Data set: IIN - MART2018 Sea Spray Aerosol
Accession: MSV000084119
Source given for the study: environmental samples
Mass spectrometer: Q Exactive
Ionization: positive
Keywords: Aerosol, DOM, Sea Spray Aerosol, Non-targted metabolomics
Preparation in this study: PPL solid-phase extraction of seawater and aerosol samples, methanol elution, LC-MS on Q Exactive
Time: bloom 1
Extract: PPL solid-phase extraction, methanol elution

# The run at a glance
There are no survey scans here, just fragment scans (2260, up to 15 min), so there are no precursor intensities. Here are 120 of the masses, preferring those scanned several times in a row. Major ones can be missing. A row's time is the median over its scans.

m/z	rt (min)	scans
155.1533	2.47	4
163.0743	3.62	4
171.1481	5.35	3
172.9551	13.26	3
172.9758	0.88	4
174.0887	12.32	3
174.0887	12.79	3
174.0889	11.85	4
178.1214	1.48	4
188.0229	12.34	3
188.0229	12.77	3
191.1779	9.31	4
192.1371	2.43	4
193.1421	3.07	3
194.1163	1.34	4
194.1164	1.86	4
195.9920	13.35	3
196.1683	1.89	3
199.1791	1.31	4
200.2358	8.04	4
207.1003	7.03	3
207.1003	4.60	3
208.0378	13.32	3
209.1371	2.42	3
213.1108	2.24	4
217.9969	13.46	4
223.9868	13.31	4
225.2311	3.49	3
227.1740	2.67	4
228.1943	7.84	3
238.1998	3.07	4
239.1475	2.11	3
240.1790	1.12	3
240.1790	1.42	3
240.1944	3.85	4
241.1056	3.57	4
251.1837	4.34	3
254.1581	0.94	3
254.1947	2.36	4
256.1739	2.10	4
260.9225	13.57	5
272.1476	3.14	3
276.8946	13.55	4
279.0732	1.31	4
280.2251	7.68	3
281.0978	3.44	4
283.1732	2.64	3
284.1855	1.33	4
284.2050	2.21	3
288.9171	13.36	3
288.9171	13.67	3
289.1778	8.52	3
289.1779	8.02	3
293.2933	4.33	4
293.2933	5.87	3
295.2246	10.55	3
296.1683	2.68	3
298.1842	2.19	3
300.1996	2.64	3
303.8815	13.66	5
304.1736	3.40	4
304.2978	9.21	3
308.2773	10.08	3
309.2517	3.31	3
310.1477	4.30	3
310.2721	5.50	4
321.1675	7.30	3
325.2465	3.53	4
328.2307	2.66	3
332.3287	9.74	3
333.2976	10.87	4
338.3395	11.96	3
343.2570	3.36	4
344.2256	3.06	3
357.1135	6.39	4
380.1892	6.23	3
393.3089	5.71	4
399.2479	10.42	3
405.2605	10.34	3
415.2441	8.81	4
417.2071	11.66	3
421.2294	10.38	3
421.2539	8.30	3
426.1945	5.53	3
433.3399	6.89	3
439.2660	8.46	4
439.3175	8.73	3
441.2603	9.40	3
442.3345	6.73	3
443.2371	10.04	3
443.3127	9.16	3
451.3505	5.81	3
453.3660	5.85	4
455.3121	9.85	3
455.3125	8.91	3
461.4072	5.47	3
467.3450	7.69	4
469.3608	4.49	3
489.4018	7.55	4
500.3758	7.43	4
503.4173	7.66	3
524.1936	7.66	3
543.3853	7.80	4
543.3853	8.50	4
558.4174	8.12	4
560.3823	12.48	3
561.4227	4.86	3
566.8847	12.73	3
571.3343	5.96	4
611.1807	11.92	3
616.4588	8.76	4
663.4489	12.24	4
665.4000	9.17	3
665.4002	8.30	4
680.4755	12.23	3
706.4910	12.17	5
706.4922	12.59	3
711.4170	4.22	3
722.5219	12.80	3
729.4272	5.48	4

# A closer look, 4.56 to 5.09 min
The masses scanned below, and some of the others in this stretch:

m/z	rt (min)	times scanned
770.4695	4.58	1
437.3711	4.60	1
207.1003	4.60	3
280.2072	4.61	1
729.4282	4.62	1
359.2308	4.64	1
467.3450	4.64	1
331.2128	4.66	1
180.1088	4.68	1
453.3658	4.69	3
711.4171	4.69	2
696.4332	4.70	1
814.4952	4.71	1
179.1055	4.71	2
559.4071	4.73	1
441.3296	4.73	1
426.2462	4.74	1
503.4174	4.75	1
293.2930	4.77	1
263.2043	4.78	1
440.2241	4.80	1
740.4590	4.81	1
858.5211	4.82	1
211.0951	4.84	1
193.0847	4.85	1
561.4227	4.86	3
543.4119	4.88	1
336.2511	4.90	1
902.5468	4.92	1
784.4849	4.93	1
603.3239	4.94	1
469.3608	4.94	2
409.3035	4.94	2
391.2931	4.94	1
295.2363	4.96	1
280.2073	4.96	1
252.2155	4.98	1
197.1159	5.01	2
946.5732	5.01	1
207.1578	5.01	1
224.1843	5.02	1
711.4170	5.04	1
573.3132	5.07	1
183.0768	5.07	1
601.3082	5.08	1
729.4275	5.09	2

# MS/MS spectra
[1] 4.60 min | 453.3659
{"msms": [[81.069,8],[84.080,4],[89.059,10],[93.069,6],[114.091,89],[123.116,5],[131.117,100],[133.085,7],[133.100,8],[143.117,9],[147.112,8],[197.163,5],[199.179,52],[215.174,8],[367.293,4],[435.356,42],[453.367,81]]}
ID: Likely formula C26H48N2O4 ([M+H]+, ion C26H49N2O4+).
Annotated peaks: 453.367: C26H49N2O4+ precursor; 435.356: C26H47N2O3+ (H2O lost); 367.293: C21H39N2O3+ (C5H10O lost); 215.174: C11H23N2O2+; 199.179: C11H23N2O+; 197.163: C11H21N2O+; 147.112: C6H15N2O2+; 143.117: C7H15N2O+; 133.100: C10H13+; 131.117: C6H15N2O+; 123.116: C9H15+; 114.091: C6H12NO+; 93.069: C7H9+; 84.080: C5H10N+; 81.069: C6H9+

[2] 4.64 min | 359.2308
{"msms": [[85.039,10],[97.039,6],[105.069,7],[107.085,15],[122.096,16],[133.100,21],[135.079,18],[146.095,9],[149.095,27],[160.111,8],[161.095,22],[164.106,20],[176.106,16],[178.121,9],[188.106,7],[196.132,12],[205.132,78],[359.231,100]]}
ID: Ion formula C21H31N2O3+; adduct and structure open.
Annotated peaks: 359.231: C21H31N2O3+ precursor; 205.132: C12H17N2O+; 196.132: C11H18NO2+; 188.106: C12H14NO+; 178.121: C11H16NO+; 176.106: C11H14NO+; 164.106: C10H14NO+; 161.095: C11H13O+; 160.111: C11H14N+; 149.095: C10H13O+; 146.095: C10H12N+; 135.079: C9H11O+; 133.100: C10H13+; 122.096: C8H12N+; 107.085: C8H11+; 105.069: C8H9+; 97.039: C4H5N2O+; 85.039: C3H5N2O+

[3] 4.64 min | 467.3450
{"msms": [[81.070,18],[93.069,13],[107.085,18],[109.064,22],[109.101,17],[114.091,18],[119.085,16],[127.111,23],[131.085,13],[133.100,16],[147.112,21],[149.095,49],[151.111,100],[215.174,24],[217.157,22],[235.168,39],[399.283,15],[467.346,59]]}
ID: Ion formula probably C26H47N2O5+.
Annotated peaks: 467.346: C26H47N2O5+ precursor; 399.283: C21H39N2O5+ (C5H8 lost); 235.168: C15H23O2+; 217.157: C15H21O+; 215.174: C11H23N2O2+; 151.111: C10H15O+; 149.095: C10H13O+; 147.112: C6H15N2O2+; 133.100: C10H13+; 131.085: C10H11+; 127.111: C8H15O+; 119.085: C9H11+; 114.091: C6H12NO+; 109.101: C8H13+; 109.064: C7H9O+; 107.085: C8H11+; 93.069: C7H9+; 81.070: C6H9+

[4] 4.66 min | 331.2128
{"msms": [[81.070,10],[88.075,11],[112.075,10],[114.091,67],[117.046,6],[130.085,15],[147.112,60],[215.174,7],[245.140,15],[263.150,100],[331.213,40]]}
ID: Losses from the precursor: C5H8 to 263.150. Fragments with one fitting formula: 147.112 C6H15N2O2+, 130.085 C6H12NO2+, 114.091 C6H12NO+, 112.075 C6H10NO+, 88.075 C4H10NO+, 81.070 C6H9+. No formula scored well. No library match.

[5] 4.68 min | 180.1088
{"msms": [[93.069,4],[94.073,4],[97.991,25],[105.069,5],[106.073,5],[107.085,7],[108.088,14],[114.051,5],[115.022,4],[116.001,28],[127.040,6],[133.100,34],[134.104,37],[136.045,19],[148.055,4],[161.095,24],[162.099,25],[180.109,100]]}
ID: Ion formula C11H15O2+; adduct and structure open. The selected precursor is its M+1 isotope peak.

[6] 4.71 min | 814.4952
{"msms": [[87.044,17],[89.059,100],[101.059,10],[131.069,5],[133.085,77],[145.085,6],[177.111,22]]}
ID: Likely formula C35H72O19 ([M+NH4]+, ion C35H76NO19+).
Structure candidates for C35H72O19 [M+NH4]+, most likely first: 0.08 OCCOCCOCCOCCOCCOCCOCCOCCOCCOCCOCCOCCOCCOCCOCCOCCOCC(O)CO (in silico); 0.05 OCCOCCOCCOCCOCC(COCCOCCOCCO)(COCCOCCOCCOCCO)COCCOCCOCCOCCO; 0.87 not listed
Annotated peaks: 177.111: C8H17O4+; 145.085: C7H13O3+; 133.085: C6H13O3+; 131.069: C6H11O3+; 101.059: C5H9O2+; 89.059: C4H9O2+; 87.044: C4H7O2+

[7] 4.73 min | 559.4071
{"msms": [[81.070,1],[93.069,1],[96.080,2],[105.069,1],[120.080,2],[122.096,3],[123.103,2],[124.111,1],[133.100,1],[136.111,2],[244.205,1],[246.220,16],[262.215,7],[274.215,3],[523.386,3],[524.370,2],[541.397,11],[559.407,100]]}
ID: Ion formula C33H55N2O5+; adduct and structure open.
Annotated peaks: 559.407: C33H55N2O5+ precursor; 541.397: C33H53N2O4+ (H2O lost); 524.370: C33H50NO4+ (H2O + NH3 lost); 523.386: C33H51N2O3+ (2 H2O lost); 274.215: C18H28NO+; 262.215: C17H28NO+; 246.220: C17H28N+; 244.205: C17H26N+; 136.111: C9H14N+; 133.100: C10H13+; 124.111: C8H14N+; 122.096: C8H12N+; 120.080: C8H10N+; 105.069: C8H9+; 96.080: C6H10N+; 93.069: C7H9+; 81.070: C6H9+

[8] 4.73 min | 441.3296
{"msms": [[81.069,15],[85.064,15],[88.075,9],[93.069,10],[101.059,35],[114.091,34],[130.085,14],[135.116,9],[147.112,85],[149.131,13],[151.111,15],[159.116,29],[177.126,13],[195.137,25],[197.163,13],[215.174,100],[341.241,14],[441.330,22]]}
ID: Tentative formulas, best first: C24H45N2O5+, score 0.82. Assuming C24H45N2O5+: assigned ions: 341.241 C18H33N2O4+, 215.174 C11H23N2O2+, 197.163 C11H21N2O+, 195.137 C12H19O2+, 177.126 C12H17O+, 159.116 C12H15+, 151.111 C10H15O+, 149.131 C11H17+, 147.112 C6H15N2O2+, 135.116 C10H15+, 130.085 C6H12NO2+, 114.091 C6H12NO+, 101.059 C5H9O2+, 93.069 C7H9+, 88.075 C4H10NO+, 85.064 C5H9O+, 81.069 C6H9+. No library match.

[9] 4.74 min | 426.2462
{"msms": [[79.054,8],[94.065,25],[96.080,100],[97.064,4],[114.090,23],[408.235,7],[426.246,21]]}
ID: Ion formula probably C22H36NO7+. This ion alone may not settle the call.
Annotated peaks: 426.246: C22H36NO7+ precursor; 408.235: C22H34NO6+ (H2O lost); 114.090: C6H12NO+; 97.064: C6H9O+; 96.080: C6H10N+; 94.065: C6H8N+; 79.054: C6H7+

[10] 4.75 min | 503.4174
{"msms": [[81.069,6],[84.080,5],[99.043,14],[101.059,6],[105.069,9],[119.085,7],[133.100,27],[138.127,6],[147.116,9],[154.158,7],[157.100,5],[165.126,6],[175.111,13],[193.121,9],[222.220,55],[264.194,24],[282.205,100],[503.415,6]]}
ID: Tentative formulas, best first: C31H55N2O3+, score 0.85. If right, neutral C31H54N2O3, [M+H]+. Assuming C31H55N2O3+: assigned ions: 282.205 C16H28NO3+, 264.194 C16H26NO2+, 222.220 C15H28N+, 193.121 C12H17O2+, 175.111 C12H15O+, 165.126 C11H17O+, 157.100 C12H13+, 154.158 C10H20N+, 147.116 C11H15+, 138.127 C9H16N+, 133.100 C10H13+, 119.085 C9H11+, 105.069 C8H9+, 101.059 C5H9O2+, 99.043 C5H7O2+, 84.080 C5H10N+, 81.069 C6H9+. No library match.

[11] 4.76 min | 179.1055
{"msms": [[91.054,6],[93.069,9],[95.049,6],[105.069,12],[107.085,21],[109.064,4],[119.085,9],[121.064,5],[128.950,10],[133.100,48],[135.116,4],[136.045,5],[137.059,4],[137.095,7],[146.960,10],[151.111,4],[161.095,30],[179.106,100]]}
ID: Ion formula C11H15O2+; adduct and structure open.
Annotated peaks: 179.106: C11H15O2+ precursor; 161.095: C11H13O+ (H2O lost); 151.111: C10H15O+ (CO lost); 137.095: C9H13O+ (C2H2O lost); 137.059: C8H9O2+ (C3H6 lost); 135.116: C10H15+ (CO2 lost); 133.100: C10H13+ (CH2O2 lost); 121.064: C8H9O+ (C3H6O lost); 119.085: C9H11+ (C2H4O2 lost); 109.064: C7H9O+ (C4H6O lost); 107.085: C8H11+ (C3H4O2 lost); 105.069: C8H9+ (C3H6O2 lost); 95.049: C6H7O+ (C5H8O lost); 93.069: C7H9+ (C4H6O2 lost); 91.054: C7H7+ (C4H8O2 lost)

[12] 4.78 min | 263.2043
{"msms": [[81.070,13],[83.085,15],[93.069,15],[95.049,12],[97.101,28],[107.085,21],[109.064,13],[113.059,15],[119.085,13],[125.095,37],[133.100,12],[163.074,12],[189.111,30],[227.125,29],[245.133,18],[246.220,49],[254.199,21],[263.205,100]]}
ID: No formula scored well. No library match.

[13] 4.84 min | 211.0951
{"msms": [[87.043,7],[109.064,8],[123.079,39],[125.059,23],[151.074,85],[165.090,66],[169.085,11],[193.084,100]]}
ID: Likely formula C11H14O4 ([M+H]+, ion C11H15O4+).
Structure candidates for C11H14O4 [M+H]+, most likely first: 0.38 3-(3,5-dimethoxyphenyl)propanoic acid, COc1cc(CCC(=O)O)cc(OC)c1; 0.62 not listed
Annotated peaks: 193.084: C11H13O3+ (H2O lost); 169.085: C9H13O3+ (C2H2O lost); 165.090: C10H13O2+ (CH2O2 lost); 151.074: C9H11O2+ (C2H4O2 lost); 125.059: C7H9O2+ (C4H6O2 lost); 123.079: C8H11O+ (C3H4O3 lost); 109.064: C7H9O+; 87.043: C4H7O2+

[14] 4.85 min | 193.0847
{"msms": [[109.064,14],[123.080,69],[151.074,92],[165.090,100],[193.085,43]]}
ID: Appears at about the same time as scan 13, and together they fit one molecule, C11H14O4, as [M+H]+ there and [M+H-H2O]+ here. That would make the ion C11H13O3+.
Annotated peaks: 193.085: C11H13O3+ precursor; 165.090: C10H13O2+ (CO lost); 151.074: C9H11O2+ (C2H2O lost); 123.080: C8H11O+ (C3H2O2 lost); 109.064: C7H9O+ (C4H4O2 lost)

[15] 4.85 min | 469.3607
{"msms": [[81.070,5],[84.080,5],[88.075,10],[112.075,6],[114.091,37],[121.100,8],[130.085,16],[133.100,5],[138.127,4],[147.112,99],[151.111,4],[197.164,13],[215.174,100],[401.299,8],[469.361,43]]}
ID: Likely formula C26H48N2O5 ([M+H]+, ion C26H49N2O5+).
Annotated peaks: 469.361: C26H49N2O5+ precursor; 401.299: C21H41N2O5+ (C5H8 lost); 215.174: C11H23N2O2+; 197.164: C11H21N2O+; 151.111: C10H15O+; 147.112: C6H15N2O2+; 138.127: C9H16N+; 133.100: C10H13+; 130.085: C6H12NO2+; 121.100: C9H13+; 114.091: C6H12NO+; 112.075: C6H10NO+; 88.075: C4H10NO+; 84.080: C5H10N+; 81.070: C6H9+

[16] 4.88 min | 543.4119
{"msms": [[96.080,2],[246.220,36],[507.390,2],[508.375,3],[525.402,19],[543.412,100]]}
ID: Ion formula C33H55N2O4+; adduct and structure open.
Annotated peaks: 543.412: C33H55N2O4+ precursor; 525.402: C33H53N2O3+ (H2O lost); 508.375: C33H50NO3+ (H2O + NH3 lost); 507.390: C33H51N2O2+ (2 H2O lost); 246.220: C17H28N+; 96.080: C6H10N+

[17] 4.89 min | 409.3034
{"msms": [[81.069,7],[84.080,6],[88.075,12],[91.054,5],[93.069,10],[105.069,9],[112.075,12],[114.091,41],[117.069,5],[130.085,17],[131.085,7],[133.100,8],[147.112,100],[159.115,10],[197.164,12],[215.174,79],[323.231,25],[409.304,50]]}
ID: Likely formula C23H40N2O4 ([M+H]+, ion C23H41N2O4+).
Annotated peaks: 409.304: C23H41N2O4+ precursor; 323.231: C18H31N2O3+ (C5H10O lost); 215.174: C11H23N2O2+; 197.164: C11H21N2O+; 159.115: C12H15+; 147.112: C6H15N2O2+; 133.100: C10H13+; 131.085: C10H11+; 130.085: C6H12NO2+; 117.069: C9H9+; 114.091: C6H12NO+; 112.075: C6H10NO+; 105.069: C8H9+; 93.069: C7H9+; 91.054: C7H7+; 88.075: C4H10NO+; 84.080: C5H10N+; 81.069: C6H9+

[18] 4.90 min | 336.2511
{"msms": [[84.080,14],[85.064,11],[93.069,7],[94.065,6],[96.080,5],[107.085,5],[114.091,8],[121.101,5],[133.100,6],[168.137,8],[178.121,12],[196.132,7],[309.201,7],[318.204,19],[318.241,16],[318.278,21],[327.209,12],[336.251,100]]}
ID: Ion formula probably C20H34NO3+.
Annotated peaks: 336.251: C20H34NO3+ precursor; 318.241: C20H32NO2+ (H2O lost); 196.132: C11H18NO2+; 178.121: C11H16NO+; 168.137: C10H18NO+; 133.100: C10H13+; 121.101: C9H13+; 114.091: C6H12NO+; 107.085: C8H11+; 96.080: C6H10N+; 94.065: C6H8N+; 93.069: C7H9+; 85.064: C5H9O+; 84.080: C5H10N+

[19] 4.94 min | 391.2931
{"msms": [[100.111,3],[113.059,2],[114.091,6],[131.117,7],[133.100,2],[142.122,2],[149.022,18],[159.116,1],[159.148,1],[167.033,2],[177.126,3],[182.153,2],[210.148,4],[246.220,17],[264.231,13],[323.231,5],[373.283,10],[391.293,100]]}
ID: Ion formula probably C23H39N2O3+.
Annotated peaks: 391.293: C23H39N2O3+ precursor; 373.283: C23H37N2O2+ (H2O lost); 323.231: C18H31N2O3+ (C5H8 lost); 264.231: C17H30NO+; 246.220: C17H28N+; 210.148: C12H20NO2+; 182.153: C11H20NO+; 177.126: C12H17O+; 159.148: C8H19N2O+; 159.116: C12H15+; 149.022: C8H5O3+; 142.122: C8H16NO+; 133.100: C10H13+; 131.117: C6H15N2O+; 114.091: C6H12NO+; 113.059: C6H9O2+; 100.111: C6H14N+

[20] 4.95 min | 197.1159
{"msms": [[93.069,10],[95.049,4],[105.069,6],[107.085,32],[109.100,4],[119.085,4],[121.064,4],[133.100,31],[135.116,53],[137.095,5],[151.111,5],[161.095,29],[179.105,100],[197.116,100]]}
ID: [M+H]+, C11H16O3, CC1(C)CC(O)CC2(C)OC(=O)C=C12, Loliolide [level 2]. Compound class: Organoheterocyclic compounds / Benzofurans.
Annotated peaks: 197.116: C11H17O3+ precursor; 179.105: C11H15O2+ (H2O lost); 161.095: C11H13O+ (2 H2O lost); 151.111: C10H15O+ (CH2O2 lost); 137.095: C9H13O+ (C2H4O2 lost); 135.116: C10H15+ (CH2O3 lost); 133.100: C10H13+ (CH2O2 + H2O lost); 121.064: C8H9O+ (C3H8O2 lost); 119.085: C9H11+ (C2H6O3 lost); 109.100: C8H13+ (C3H4O3 lost); 107.085: C8H11+ (C3H6O3 lost); 105.069: C8H9+ (C3H8O3 lost); 95.049: C6H7O+; 93.069: C7H9+

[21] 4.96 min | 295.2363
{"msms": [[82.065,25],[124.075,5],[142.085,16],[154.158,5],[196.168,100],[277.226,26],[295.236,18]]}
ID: Ion formula C17H31N2O2+; adduct and structure open.
Annotated peaks: 295.236: C17H31N2O2+ precursor; 277.226: C17H29N2O+ (H2O lost); 196.168: C12H22NO+ (C5H9NO lost); 154.158: C10H20N+; 142.085: C7H12NO2+; 124.075: C7H10NO+; 82.065: C5H8N+

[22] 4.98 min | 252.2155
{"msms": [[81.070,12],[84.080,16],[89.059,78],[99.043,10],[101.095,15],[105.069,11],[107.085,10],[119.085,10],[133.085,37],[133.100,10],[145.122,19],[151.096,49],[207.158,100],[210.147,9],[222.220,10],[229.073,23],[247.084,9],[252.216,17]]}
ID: Likely formula C12H26O4 ([M+NH4]+, ion C12H30NO4+). Likely class: Organooxygen compounds. A better scan would help confirm this.
Annotated peaks: 252.216: C12H30NO4+ precursor; 207.158: C10H23O4+ (C2H7N lost); 151.096: C6H15O4+; 133.100: C10H13+; 133.085: C6H13O3+; 119.085: C9H11+; 107.085: C8H11+; 105.069: C8H9+; 101.095: C6H13O+; 99.043: C5H7O2+; 89.059: C4H9O2+; 81.070: C6H9+

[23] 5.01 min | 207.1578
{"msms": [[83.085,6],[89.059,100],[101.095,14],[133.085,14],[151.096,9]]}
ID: Ion formula C10H23O4+; adduct and structure open.
Annotated peaks: 151.096: C6H15O4+ (C4H8 lost); 133.085: C6H13O3+ (C4H10O lost); 101.095: C6H13O+; 89.059: C4H9O2+; 83.085: C6H11+

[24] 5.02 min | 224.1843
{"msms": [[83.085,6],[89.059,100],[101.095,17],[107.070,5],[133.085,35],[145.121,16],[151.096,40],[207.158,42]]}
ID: C10H22O4, seen as [M+NH4]+; assigned to Triethylene glycol monobutyl ether, CCCCOCCOCCOCCO. Likely class: Organooxygen compounds.
Structure candidates for C10H22O4 [M+NH4]+, most likely first: 0.96 Triethylene glycol monobutyl ether, CCCCOCCOCCOCCO; 0.04 not listed
Annotated peaks: 207.158: C10H23O4+ (NH3 lost); 151.096: C6H15O4+ (*OCCOCCOCCO); 145.121: C8H17O2+ (*CCOCCOCCCC); 107.070: C4H11O3+ (*OCCOCCO); 101.095: C6H13O+ (*CCOCCCC); 89.059: C4H9O2+ (*CCOCCO); 83.085: C6H11+

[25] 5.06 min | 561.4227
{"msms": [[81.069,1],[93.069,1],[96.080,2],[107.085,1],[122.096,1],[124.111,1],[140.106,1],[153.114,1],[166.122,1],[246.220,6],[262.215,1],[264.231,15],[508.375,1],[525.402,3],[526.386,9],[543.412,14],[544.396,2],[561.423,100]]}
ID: Ion formula C33H57N2O5+; adduct and structure open.
Annotated peaks: 561.423: C33H57N2O5+ precursor; 544.396: C33H54NO5+ (NH3 lost); 543.412: C33H55N2O4+ (H2O lost); 526.386: C33H52NO4+ (H2O + NH3 lost); 525.402: C33H53N2O3+ (2 H2O lost); 508.375: C33H50NO3+ (2 H2O + NH3 lost); 264.231: C17H30NO+; 262.215: C17H28NO+; 246.220: C17H28N+; 166.122: C10H16NO+; 140.106: C8H14NO+; 124.111: C8H14N+; 122.096: C8H12N+; 107.085: C8H11+; 96.080: C6H10N+; 93.069: C7H9+; 81.069: C6H9+

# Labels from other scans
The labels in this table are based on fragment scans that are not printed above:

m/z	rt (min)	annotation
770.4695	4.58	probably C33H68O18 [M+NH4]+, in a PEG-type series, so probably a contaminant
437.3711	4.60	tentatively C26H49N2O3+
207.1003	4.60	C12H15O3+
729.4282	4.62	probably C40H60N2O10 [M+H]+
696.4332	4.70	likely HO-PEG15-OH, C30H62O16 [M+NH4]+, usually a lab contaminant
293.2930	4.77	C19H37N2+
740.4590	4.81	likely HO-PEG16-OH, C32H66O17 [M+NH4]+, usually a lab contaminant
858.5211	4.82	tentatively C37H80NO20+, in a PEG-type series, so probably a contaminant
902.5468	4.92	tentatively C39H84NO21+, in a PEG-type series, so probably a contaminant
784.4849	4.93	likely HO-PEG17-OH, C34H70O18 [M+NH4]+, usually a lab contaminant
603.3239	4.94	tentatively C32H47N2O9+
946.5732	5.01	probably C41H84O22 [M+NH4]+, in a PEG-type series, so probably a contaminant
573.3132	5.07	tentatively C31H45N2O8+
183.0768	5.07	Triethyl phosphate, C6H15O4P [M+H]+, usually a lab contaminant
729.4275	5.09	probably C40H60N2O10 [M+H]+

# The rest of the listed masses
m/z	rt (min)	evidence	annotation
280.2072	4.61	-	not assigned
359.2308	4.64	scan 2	C21H31N2O3+
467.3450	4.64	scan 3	tentatively C26H47N2O5+
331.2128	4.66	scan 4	not assigned
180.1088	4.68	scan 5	perhaps an isotope peak of C11H15O2+
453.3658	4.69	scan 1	probably C26H48N2O4 [M+H]+
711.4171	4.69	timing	probably [M+H-H2O]+ of the molecule that gives 729.4282 (C40H60N2O10)
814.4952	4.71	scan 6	probably C35H72O19 [M+NH4]+, in a PEG-type series, so probably a contaminant
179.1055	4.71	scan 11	C11H15O2+
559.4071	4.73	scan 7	C33H55N2O5+
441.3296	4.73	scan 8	not assigned
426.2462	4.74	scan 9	tentatively C22H36NO7+
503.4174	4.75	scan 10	not assigned
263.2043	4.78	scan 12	not assigned
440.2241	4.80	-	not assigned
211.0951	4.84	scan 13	probably C11H14O4 [M+H]+
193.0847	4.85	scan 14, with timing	probably [M+H-H2O]+ of the molecule that gives 211.0951 (C11H14O4)
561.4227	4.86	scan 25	C33H57N2O5+
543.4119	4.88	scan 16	C33H55N2O4+
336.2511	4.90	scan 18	tentatively C20H34NO3+
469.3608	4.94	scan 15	probably C26H48N2O5 [M+H]+
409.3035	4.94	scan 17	probably C23H40N2O4 [M+H]+
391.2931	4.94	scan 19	tentatively C23H39N2O3+
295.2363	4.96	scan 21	C17H31N2O2+
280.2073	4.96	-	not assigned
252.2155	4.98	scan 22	probably C12H26O4 [M+NH4]+
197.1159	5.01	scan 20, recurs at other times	putatively Loliolide, C11H16O3 [M+H]+ (perhaps background, or a peak's tail)
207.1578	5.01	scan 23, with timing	probably [M+H]+ of the molecule that gives 224.1843 (Triethylene glycol monobutyl ether), usually a lab contaminant
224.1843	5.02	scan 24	Triethylene glycol monobutyl ether, C10H22O4 [M+NH4]+, usually a lab contaminant
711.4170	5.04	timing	probably [M+H-H2O]+ of the molecule that gives 729.4275 (C40H60N2O10)
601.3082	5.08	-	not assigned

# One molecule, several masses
- At 4.62 min, 2 masses probably come from one molecule, C40H60N2O10: 729.4282 [M+H]+ and 711.4171 [M+H-H2O]+.
- At 4.84 min, 2 masses probably come from one molecule, C11H14O4: 211.0951 [M+H]+ and 193.0847 [M+H-H2O]+.
- At 5.02 min, 2 masses probably come from one molecule, Triethylene glycol monobutyl ether (C10H22O4), usually a lab contaminant: 224.1843 [M+NH4]+ and 207.1578 [M+H]+.
- At 5.09 min, 2 masses probably come from one molecule, C40H60N2O10: 729.4275 [M+H]+ and 711.4170 [M+H-H2O]+.